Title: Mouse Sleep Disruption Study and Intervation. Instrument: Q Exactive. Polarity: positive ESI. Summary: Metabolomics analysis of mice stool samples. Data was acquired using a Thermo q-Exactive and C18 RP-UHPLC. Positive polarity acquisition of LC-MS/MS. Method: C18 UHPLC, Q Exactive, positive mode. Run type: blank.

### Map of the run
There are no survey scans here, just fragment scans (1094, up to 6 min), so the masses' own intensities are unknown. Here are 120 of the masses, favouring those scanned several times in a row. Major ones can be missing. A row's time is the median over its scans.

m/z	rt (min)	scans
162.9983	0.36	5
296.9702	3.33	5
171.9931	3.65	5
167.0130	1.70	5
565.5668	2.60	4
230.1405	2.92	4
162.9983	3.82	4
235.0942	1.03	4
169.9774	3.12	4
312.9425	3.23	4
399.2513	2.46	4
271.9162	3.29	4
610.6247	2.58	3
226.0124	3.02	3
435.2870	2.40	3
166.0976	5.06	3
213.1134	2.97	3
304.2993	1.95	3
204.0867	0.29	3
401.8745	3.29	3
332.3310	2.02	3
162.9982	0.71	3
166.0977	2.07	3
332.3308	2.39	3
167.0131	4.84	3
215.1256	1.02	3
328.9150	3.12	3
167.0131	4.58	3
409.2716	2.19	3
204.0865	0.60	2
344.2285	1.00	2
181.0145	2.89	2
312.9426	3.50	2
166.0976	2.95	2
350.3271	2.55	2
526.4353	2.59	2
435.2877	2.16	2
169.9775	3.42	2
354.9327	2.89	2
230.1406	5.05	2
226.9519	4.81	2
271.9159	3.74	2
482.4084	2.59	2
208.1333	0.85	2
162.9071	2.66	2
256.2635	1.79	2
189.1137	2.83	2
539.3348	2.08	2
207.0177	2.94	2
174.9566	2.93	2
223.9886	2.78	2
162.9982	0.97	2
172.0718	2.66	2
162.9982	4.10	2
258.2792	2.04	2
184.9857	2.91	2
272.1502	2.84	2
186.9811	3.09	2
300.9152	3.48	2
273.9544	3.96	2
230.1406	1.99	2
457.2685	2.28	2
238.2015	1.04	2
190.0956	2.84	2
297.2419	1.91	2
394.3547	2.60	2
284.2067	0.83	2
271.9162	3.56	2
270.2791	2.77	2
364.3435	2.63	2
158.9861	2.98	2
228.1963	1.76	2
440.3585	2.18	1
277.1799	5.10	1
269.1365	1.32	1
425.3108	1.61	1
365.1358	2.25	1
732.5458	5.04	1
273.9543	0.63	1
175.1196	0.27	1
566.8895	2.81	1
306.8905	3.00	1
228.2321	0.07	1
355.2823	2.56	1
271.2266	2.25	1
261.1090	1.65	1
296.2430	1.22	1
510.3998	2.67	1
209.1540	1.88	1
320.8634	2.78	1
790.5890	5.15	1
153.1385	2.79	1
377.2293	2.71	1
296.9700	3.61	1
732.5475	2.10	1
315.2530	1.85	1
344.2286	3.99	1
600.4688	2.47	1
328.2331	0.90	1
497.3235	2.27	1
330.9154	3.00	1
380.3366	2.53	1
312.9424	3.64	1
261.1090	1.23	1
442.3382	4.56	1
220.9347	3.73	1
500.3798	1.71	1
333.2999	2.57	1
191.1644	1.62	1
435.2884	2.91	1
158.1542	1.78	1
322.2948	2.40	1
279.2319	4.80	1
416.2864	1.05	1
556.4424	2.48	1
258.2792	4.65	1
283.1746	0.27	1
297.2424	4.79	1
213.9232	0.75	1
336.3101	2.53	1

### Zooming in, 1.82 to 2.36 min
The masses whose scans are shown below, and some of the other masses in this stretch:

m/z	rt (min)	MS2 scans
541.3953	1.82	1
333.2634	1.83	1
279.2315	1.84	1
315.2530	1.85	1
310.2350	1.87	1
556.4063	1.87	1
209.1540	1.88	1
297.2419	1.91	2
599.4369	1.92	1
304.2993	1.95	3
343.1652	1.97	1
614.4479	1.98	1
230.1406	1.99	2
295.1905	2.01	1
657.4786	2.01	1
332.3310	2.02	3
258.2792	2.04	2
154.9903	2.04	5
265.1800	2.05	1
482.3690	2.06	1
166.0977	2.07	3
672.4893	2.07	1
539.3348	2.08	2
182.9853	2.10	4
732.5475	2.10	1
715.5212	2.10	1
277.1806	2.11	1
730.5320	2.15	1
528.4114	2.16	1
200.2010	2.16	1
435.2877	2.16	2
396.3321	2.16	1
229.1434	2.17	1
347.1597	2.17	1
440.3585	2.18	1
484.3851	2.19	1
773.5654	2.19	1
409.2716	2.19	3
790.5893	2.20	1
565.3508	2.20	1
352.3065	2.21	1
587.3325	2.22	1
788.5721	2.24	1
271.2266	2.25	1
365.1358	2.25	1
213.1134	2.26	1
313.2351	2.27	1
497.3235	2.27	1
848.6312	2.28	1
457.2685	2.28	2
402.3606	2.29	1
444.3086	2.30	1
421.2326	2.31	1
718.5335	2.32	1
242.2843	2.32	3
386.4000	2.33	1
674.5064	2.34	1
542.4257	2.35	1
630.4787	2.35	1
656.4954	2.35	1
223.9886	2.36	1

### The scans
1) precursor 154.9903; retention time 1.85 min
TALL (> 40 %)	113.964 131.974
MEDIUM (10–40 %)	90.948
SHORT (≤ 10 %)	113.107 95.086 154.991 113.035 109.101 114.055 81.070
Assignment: Likely iron adduct ion: FeC4H7N2O+.

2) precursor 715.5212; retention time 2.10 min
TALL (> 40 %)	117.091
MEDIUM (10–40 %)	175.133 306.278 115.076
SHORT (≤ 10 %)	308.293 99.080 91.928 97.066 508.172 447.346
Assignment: Tentatively PPG (12), CC(O)COC(C)COC(C)COC(C)COC(C)COC(C)COC(C)COC(C)COC(C)COC(C)COC(C)COC(C)CO (C36H74O13, [M+H]+). Class: Organooxygen compounds.
Candidates for C36H74O13 [M+H]+, with the chance of each: PPG (12), CC(O)COC(C)COC(C)COC(C)COC(C)COC(C)COC(C)COC(C)COC(C)COC(C)COC(C)COC(C)CO, p=0.66; other, p=0.34
Peak assignments: m/z 97.066 C6H9O+; m/z 99.080 C6H11O+; m/z 115.076 C6H11O2+; m/z 117.091 C6H13O2+; m/z 175.133 C9H19O3+

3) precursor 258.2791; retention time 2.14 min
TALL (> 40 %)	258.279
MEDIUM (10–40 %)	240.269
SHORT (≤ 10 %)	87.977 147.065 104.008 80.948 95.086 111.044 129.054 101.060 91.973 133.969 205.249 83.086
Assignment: C16H36NO+; most likely C16H35NO as [M+H]+. No structure assigned.

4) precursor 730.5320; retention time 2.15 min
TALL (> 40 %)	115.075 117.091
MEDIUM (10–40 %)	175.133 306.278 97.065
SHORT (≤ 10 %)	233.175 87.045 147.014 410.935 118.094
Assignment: Tentative composition C36H76NO13+.
Peak assignments: m/z 87.045 C4H7O2+; m/z 97.065 C6H9O+; m/z 115.075 C6H11O2+; m/z 117.091 C6H13O2+; m/z 175.133 C9H19O3+; m/z 233.175 C12H25O4+; m/z 306.278 C20H36NO+

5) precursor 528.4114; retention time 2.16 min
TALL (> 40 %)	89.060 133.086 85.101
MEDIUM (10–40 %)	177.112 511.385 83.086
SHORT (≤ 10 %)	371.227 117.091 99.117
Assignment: Tentatively CCCCCCCCCCOCCOCCOCCOCCOCCOCCOCCOCCO or a related isomer (C26H54O9, [M+NH4]+). Class: Organooxygen compounds.
Candidates for C26H54O9 [M+NH4]+, with the chance of each: CCCCCCCCCCOCCOCCOCCOCCOCCOCCOCCOCCO, p=0.40; other, p=0.60
Peak assignments: m/z 83.086 C6H11+; m/z 85.101 C6H13+; m/z 89.060 C4H9O2+; m/z 99.117 C7H15+; m/z 117.091 C6H13O2+; m/z 133.086 C6H13O3+; m/z 177.112 C8H17O4+; m/z 371.227 C16H35O9+ loss of C10H23N; m/z 511.385 C26H55O9+ loss of NH3

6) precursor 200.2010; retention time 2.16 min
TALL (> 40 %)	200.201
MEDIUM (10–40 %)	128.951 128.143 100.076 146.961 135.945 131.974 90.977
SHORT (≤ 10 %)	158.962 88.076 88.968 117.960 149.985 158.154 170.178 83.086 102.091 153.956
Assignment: C12H26NO+; most likely C12H25NO as [M+H]+. No structure assigned.

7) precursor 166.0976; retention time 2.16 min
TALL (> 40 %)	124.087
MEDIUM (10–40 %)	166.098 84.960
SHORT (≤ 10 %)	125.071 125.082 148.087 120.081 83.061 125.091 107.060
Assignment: C8H12N3O+; most likely C8H11N3O as [M+H]+. No structure assigned.
Candidates for C8H11N3O [M+H]+, with the chance of each: N-(2,4-diaminophenyl)acetamide, CC(=O)Nc1ccc(N)cc1N, p=0.05; CC(=O)Nc1cnc(C)nc1C (in silico), p=0.05; N-(2,5-dimethylpyrimidin-4-yl)acetamide, CC(=O)Nc1nc(C)ncc1C (in silico), p=0.03; other, p=0.87
Peak assignments: m/z 83.061 C4H7N2+ loss of C4H5NO; m/z 107.060 C6H7N2+ loss of C2H5NO; m/z 124.087 C6H10N3+ loss of C2H2O; m/z 125.071 C6H9N2O+ loss of C2H3N; m/z 148.087 C8H10N3+ loss of H2O; m/z 166.098 C8H12N3O+ (precursor)

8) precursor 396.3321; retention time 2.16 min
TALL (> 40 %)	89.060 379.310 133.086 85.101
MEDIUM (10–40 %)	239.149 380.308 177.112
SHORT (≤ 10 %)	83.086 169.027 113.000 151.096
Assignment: Tentatively 2-[2-[2-[2-(2-decoxyethoxy)ethoxy]ethoxy]ethoxy]ethanol, CCCCCCCCCCOCCOCCOCCOCCOCCO or a related isomer (C20H42O6, [M+NH4]+). Class: Organooxygen compounds.
Candidates for C20H42O6 [M+NH4]+, with the chance of each: 2-[2-[2-[2-(2-decoxyethoxy)ethoxy]ethoxy]ethoxy]ethanol, CCCCCCCCCCOCCOCCOCCOCCOCCO, p=0.32; CCCCC(C)CCCCOCCOCCOCCOCCOCCO, p=0.06; CCCCCCC(C)CCOCCOCCOCCOCCOCCO, p=0.05; CC(C)CCCCCCCOCCOCCOCCOCCOCCO, p=0.04; CCCCCC(C)CCCOCCOCCOCCOCCOCCO, p=0.04; other, p=0.49
Peak assignments: m/z 83.086 C6H11+; m/z 85.101 C6H13+; m/z 89.060 C4H9O2+; m/z 133.086 C6H13O3+; m/z 151.096 C6H15O4+; m/z 177.112 C8H17O4+; m/z 239.149 C10H23O6+ loss of C10H23N

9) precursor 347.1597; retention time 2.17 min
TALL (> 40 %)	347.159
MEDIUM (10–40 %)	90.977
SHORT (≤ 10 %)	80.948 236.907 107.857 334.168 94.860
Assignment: Tentative composition C18H23N2O5+. This ion alone may not settle the call.

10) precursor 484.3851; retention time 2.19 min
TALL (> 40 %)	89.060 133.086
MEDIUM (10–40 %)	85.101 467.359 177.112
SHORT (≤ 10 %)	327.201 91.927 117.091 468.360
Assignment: Tentatively CCCCCCCCCCOCCOCCOCCOCCOCCOCCOCCO or a related isomer (C24H50O8, [M+NH4]+). Class: Organooxygen compounds.
Candidates for C24H50O8 [M+NH4]+, with the chance of each: CCCCCCCCCCOCCOCCOCCOCCOCCOCCOCCO, p=0.38; other, p=0.62
Peak assignments: m/z 85.101 C6H13+; m/z 89.060 C4H9O2+; m/z 117.091 C6H13O2+; m/z 133.086 C6H13O3+; m/z 177.112 C8H17O4+; m/z 327.201 C14H31O8+ loss of C10H23N; m/z 467.359 C24H51O8+ loss of NH3

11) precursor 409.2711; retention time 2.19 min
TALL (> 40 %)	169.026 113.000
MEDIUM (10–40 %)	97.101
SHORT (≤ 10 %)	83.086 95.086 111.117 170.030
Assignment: Tentative composition C20H42O6P+.
Candidates for C20H41O6P [M+H]+, with the chance of each: CCCCCCCCCCCCCCCC1OCC(COP(=O)(O)OC)O1 (in silico), p=0.16; other, p=0.84
Peak assignments: m/z 83.086 C6H11+; m/z 95.086 C7H11+; m/z 97.101 C7H13+; m/z 111.117 C8H15+; m/z 113.000 CH6O4P+; m/z 169.026 C4H10O5P+

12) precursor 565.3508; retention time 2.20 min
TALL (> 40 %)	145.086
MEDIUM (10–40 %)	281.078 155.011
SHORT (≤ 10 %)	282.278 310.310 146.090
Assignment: Tentative composition C28H54O9P+.
Peak assignments: m/z 145.086 C7H13O3+; m/z 155.011 C3H8O5P+; m/z 281.078 C10H18O7P+

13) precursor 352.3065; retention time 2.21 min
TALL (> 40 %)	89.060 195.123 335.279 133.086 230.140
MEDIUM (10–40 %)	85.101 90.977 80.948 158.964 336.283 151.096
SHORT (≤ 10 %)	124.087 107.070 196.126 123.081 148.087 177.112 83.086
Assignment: C18H42NO5+; most likely C18H38O5 as [M+NH4]+. No structure assigned. Class: Organooxygen compounds. A better scan would help confirm this.
Candidates for C18H38O5 [M+NH4]+, with the chance of each: 2-[2-[2-(2-decoxyethoxy)ethoxy]ethoxy]ethanol, CCCCCCCCCCOCCOCCOCCOCCO, p=0.30; 2-[2-[2-[2-(8-methylnonoxy)ethoxy]ethoxy]ethoxy]ethanol, CC(C)CCCCCCCOCCOCCOCCOCCO, p=0.04; other, p=0.66
Peak assignments: m/z 83.086 C6H11+; m/z 85.101 C6H13+; m/z 107.070 C4H11O3+; m/z 123.081 C8H11O+; m/z 151.096 C6H15O4+; m/z 195.123 C8H19O5+ loss of C10H23N; m/z 335.279 C18H39O5+ loss of NH3

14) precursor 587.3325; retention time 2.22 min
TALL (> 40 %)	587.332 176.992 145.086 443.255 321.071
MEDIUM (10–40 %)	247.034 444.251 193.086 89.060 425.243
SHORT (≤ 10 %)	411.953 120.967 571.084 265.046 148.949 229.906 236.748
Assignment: Tentative composition C28H53NaO9P+.
Peak assignments: m/z 89.060 C4H9O2+; m/z 145.086 C7H13O3+; m/z 176.992 C3H7NaO5P+; m/z 193.086 C11H13O3+; m/z 247.034 C7H13NaO6P+; m/z 425.243 C21H39NaO5P+ loss of C7H14O4; m/z 587.332 C28H53NaO9P+ (precursor)

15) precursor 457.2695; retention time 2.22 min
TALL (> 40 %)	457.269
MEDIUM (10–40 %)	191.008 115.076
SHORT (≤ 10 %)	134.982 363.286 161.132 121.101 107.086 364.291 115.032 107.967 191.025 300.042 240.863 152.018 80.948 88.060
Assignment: Small ions: 161.132 C12H17+, 121.101 C9H13+, 107.086 C8H11+.

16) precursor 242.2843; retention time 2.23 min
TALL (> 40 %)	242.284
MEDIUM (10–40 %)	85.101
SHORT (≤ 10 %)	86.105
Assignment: Composition C16H36N+; not identified further. Class: Organonitrogen compounds.
Peak assignments: m/z 85.101 C6H13+ loss of C10H23N; m/z 242.284 C16H36N+ (precursor)

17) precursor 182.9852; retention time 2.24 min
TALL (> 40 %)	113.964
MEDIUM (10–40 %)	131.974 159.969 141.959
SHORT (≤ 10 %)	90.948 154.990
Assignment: Likely inorganic or metal-containing ion.

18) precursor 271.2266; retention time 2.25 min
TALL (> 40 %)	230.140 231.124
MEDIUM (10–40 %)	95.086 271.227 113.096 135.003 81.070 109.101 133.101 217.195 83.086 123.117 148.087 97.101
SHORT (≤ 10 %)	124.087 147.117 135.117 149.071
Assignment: Tentative composition C16H31O3+.

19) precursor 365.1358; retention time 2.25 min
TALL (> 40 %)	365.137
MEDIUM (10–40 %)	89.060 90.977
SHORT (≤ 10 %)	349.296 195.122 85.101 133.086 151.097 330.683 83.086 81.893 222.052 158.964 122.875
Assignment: Tentative composition C20H22NaO5+. This ion alone may not settle the call.

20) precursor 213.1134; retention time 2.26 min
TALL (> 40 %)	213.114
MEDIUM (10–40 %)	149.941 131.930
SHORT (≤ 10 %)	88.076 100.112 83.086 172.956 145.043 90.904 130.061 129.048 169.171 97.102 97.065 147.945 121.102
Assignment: Tentative composition C11H17O4+. A better scan would help confirm this.

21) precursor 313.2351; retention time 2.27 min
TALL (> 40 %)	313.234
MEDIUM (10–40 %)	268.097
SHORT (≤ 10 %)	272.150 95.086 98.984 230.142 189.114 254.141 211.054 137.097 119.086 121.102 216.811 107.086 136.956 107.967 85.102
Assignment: Composition C16H34NaO4+; not identified further. This ion alone may not settle the call.

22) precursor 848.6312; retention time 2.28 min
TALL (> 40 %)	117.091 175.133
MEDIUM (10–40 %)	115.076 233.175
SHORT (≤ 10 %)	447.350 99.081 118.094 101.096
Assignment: Likely CC(O)COC(C)COC(C)COC(C)COC(C)COC(C)COC(C)COC(C)COC(C)COC(C)COC(C)COC(C)COC(C)COC(C)CO (C42H86O15, [M+NH4]+). Class: Organooxygen compounds.
Candidates for C42H86O15 [M+NH4]+, with the chance of each: CC(O)COC(C)COC(C)COC(C)COC(C)COC(C)COC(C)COC(C)COC(C)COC(C)COC(C)COC(C)COC(C)COC(C)CO, p=0.78; other, p=0.22
Peak assignments: m/z 99.081 C6H11O+; m/z 101.096 C6H13O+; m/z 115.076 C6H11O2+; m/z 117.091 C6H13O2+; m/z 175.133 C9H19O3+; m/z 233.175 C12H25O4+

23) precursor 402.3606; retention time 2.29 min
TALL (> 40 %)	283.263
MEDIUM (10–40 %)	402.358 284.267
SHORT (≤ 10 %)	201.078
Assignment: Tentatively 2-hexadecanoyloxyethyl-bis(2-hydroxyethyl)-methylazanium, CCCCCCCCCCCCCCCC(=O)OCC[N+](C)(CCO)CCO or a related isomer (C23H48NO4, [M]+).
Peak assignments: m/z 283.263 C18H35O2+ loss of C5H13NO2; m/z 402.358 C23H48NO4+ (precursor)

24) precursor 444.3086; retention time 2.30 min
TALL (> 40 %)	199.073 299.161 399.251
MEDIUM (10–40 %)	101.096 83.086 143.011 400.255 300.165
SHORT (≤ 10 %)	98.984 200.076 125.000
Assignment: C20H47NO7P+; most likely C20H43O7P as [M+NH4]+. No structure assigned.
Candidates for C20H43O7P [M+NH4]+, with the chance of each: CCCCCCOCCOP(=O)(OCCOCCCC)OCCOCCCC (in silico), p=0.10; other, p=0.90
Peak assignments: m/z 83.086 C6H11+; m/z 98.984 H4O4P+; m/z 101.096 C6H13O+; m/z 125.000 C2H6O4P+; m/z 143.011 C2H8O5P+; m/z 199.073 C6H16O5P+; m/z 299.161 C12H28O6P+ loss of C8H19NO; m/z 399.251 C18H40O7P+ loss of C2H7N

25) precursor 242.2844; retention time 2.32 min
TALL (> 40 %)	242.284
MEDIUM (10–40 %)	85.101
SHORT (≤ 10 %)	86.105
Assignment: Composition C16H36N+; not identified further. Class: Organonitrogen compounds.
Peak assignments: m/z 85.101 C6H13+ loss of C10H23N; m/z 242.284 C16H36N+ (precursor)

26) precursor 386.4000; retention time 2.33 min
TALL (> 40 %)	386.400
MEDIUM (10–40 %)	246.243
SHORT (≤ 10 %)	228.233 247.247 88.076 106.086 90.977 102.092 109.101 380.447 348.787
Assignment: Composition C24H52NO2+; not identified further.
Candidates, with the chance of each: didecyl-bis(2-hydroxyethyl)azanium, CCCCCCCCCC[N+](CCO)(CCO)CCCCCCCCCC as [M]+, p=0.26; Bis-(2-decyloxy-ethyl)-amine, CCCCCCCCCCOCCNCCOCCCCCCCCCC as [M+H]+, p=0.07; other, p=0.67
Peak assignments: m/z 88.076 C4H10NO+; m/z 102.092 C5H12NO+; m/z 106.086 C4H12NO2+; m/z 109.101 C8H13+; m/z 228.233 C14H30NO+ loss of C10H22O; m/z 246.243 C14H32NO2+ loss of C10H20; m/z 386.400 C24H52NO2+ (precursor)

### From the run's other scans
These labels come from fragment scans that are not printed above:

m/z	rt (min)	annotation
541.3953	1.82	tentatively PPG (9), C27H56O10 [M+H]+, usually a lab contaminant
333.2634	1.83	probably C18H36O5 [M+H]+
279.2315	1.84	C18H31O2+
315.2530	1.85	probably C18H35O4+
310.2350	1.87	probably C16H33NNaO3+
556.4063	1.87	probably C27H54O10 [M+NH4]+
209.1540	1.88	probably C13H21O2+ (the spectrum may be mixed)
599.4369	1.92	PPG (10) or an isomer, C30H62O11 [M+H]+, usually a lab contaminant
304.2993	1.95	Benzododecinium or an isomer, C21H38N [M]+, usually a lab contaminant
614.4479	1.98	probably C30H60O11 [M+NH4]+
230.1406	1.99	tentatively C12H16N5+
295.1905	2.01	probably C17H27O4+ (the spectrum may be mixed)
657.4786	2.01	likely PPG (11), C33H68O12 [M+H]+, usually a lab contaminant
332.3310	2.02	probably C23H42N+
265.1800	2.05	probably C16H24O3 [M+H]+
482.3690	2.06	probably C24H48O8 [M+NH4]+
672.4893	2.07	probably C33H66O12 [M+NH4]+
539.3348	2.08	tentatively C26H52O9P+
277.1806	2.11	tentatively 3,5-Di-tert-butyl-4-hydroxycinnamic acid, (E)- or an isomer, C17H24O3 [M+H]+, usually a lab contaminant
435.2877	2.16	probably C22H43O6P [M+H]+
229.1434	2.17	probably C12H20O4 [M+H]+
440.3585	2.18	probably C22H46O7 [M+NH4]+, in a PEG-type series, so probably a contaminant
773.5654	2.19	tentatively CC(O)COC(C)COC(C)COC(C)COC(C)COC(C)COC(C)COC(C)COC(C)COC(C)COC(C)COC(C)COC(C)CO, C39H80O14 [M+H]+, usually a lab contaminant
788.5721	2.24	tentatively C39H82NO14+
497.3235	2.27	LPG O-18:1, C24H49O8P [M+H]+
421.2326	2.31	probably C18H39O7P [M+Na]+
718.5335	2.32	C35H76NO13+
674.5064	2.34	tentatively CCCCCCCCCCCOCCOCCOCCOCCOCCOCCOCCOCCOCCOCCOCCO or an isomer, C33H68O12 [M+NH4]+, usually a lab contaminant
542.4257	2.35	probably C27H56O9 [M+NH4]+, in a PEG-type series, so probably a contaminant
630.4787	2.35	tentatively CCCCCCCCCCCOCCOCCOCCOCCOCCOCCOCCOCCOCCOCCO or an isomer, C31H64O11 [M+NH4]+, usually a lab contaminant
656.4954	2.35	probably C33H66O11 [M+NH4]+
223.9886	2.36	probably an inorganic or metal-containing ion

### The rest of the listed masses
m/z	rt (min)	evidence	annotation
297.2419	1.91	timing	probably [M+H-2H2O]+ of the molecule that gives 333.2634 (C18H36O5)
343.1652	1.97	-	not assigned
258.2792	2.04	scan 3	probably C16H35NO [M+H]+
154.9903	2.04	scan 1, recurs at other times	probably an iron adduct ion (perhaps background, or a peak's tail)
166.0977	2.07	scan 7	probably C8H11N3O [M+H]+
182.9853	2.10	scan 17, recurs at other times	probably an inorganic or metal-containing ion (perhaps background, or a peak's tail)
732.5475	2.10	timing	probably [M+NH4]+ of the molecule that gives 715.5212 (tentatively PPG (12)), usually a lab contaminant
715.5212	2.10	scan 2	tentatively PPG (12), C36H74O13 [M+H]+, usually a lab contaminant
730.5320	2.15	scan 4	tentatively C36H76NO13+
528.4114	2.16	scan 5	tentatively CCCCCCCCCCOCCOCCOCCOCCOCCOCCOCCOCCO or an isomer, C26H54O9 [M+NH4]+, usually a lab contaminant
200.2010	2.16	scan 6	probably C12H25NO [M+H]+
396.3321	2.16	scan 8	tentatively 2-[2-[2-[2-(2-decoxyethoxy)ethoxy]ethoxy]ethoxy]ethanol or an isomer, C20H42O6 [M+NH4]+, usually a lab contaminant
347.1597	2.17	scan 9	tentatively C18H23N2O5+
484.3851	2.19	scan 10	tentatively CCCCCCCCCCOCCOCCOCCOCCOCCOCCOCCO or an isomer, C24H50O8 [M+NH4]+, usually a lab contaminant
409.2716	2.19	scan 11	tentatively C20H42O6P+
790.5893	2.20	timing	probably [M+NH4]+ of the molecule that gives 773.5654 (C39H80O14), usually a lab contaminant
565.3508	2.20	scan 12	tentatively C28H54O9P+
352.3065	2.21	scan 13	probably C18H38O5 [M+NH4]+, in a PEG-type series, so probably a contaminant
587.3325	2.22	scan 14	tentatively C28H53NaO9P+
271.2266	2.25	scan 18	tentatively C16H31O3+
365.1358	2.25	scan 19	tentatively C20H22NaO5+
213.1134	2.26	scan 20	tentatively C11H17O4+
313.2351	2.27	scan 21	probably C16H34NaO4+
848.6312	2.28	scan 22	likely CC(O)COC(C)COC(C)COC(C)COC(C)COC(C)COC(C)COC(C)COC(C)COC(C)COC(C)COC(C)COC(C)COC(C)CO, C42H86O15 [M+NH4]+, usually a lab contaminant
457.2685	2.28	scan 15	not assigned
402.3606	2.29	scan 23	tentatively 2-hexadecanoyloxyethyl-bis(2-hydroxyethyl)-methylazanium or an isomer, C23H48NO4 [M]+, usually a lab contaminant
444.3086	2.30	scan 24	probably C20H43O7P [M+NH4]+
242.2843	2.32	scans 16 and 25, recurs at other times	C16H36N+ (perhaps background, or a peak's tail)
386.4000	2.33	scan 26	C24H52NO2+

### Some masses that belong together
- At 1.83 min, 2 masses probably come from one molecule, C18H36O5: 333.2634 [M+H]+ and 297.2419 [M+H-2H2O]+.
- At 2.10 min, 2 masses probably come from one molecule, tentatively PPG (12) (C36H74O13), usually a lab contaminant: 715.5212 [M+H]+ and 732.5475 [M+NH4]+.
- At 2.19 min, 2 masses probably come from one molecule, tentatively CC(O)COC(C)COC(C)COC(C)COC(C)COC(C)COC(C)COC(C)COC(C)COC(C)COC(C)COC(C)COC(C)CO (C39H80O14), usually a lab contaminant: 773.5654 [M+H]+ and 790.5893 [M+NH4]+.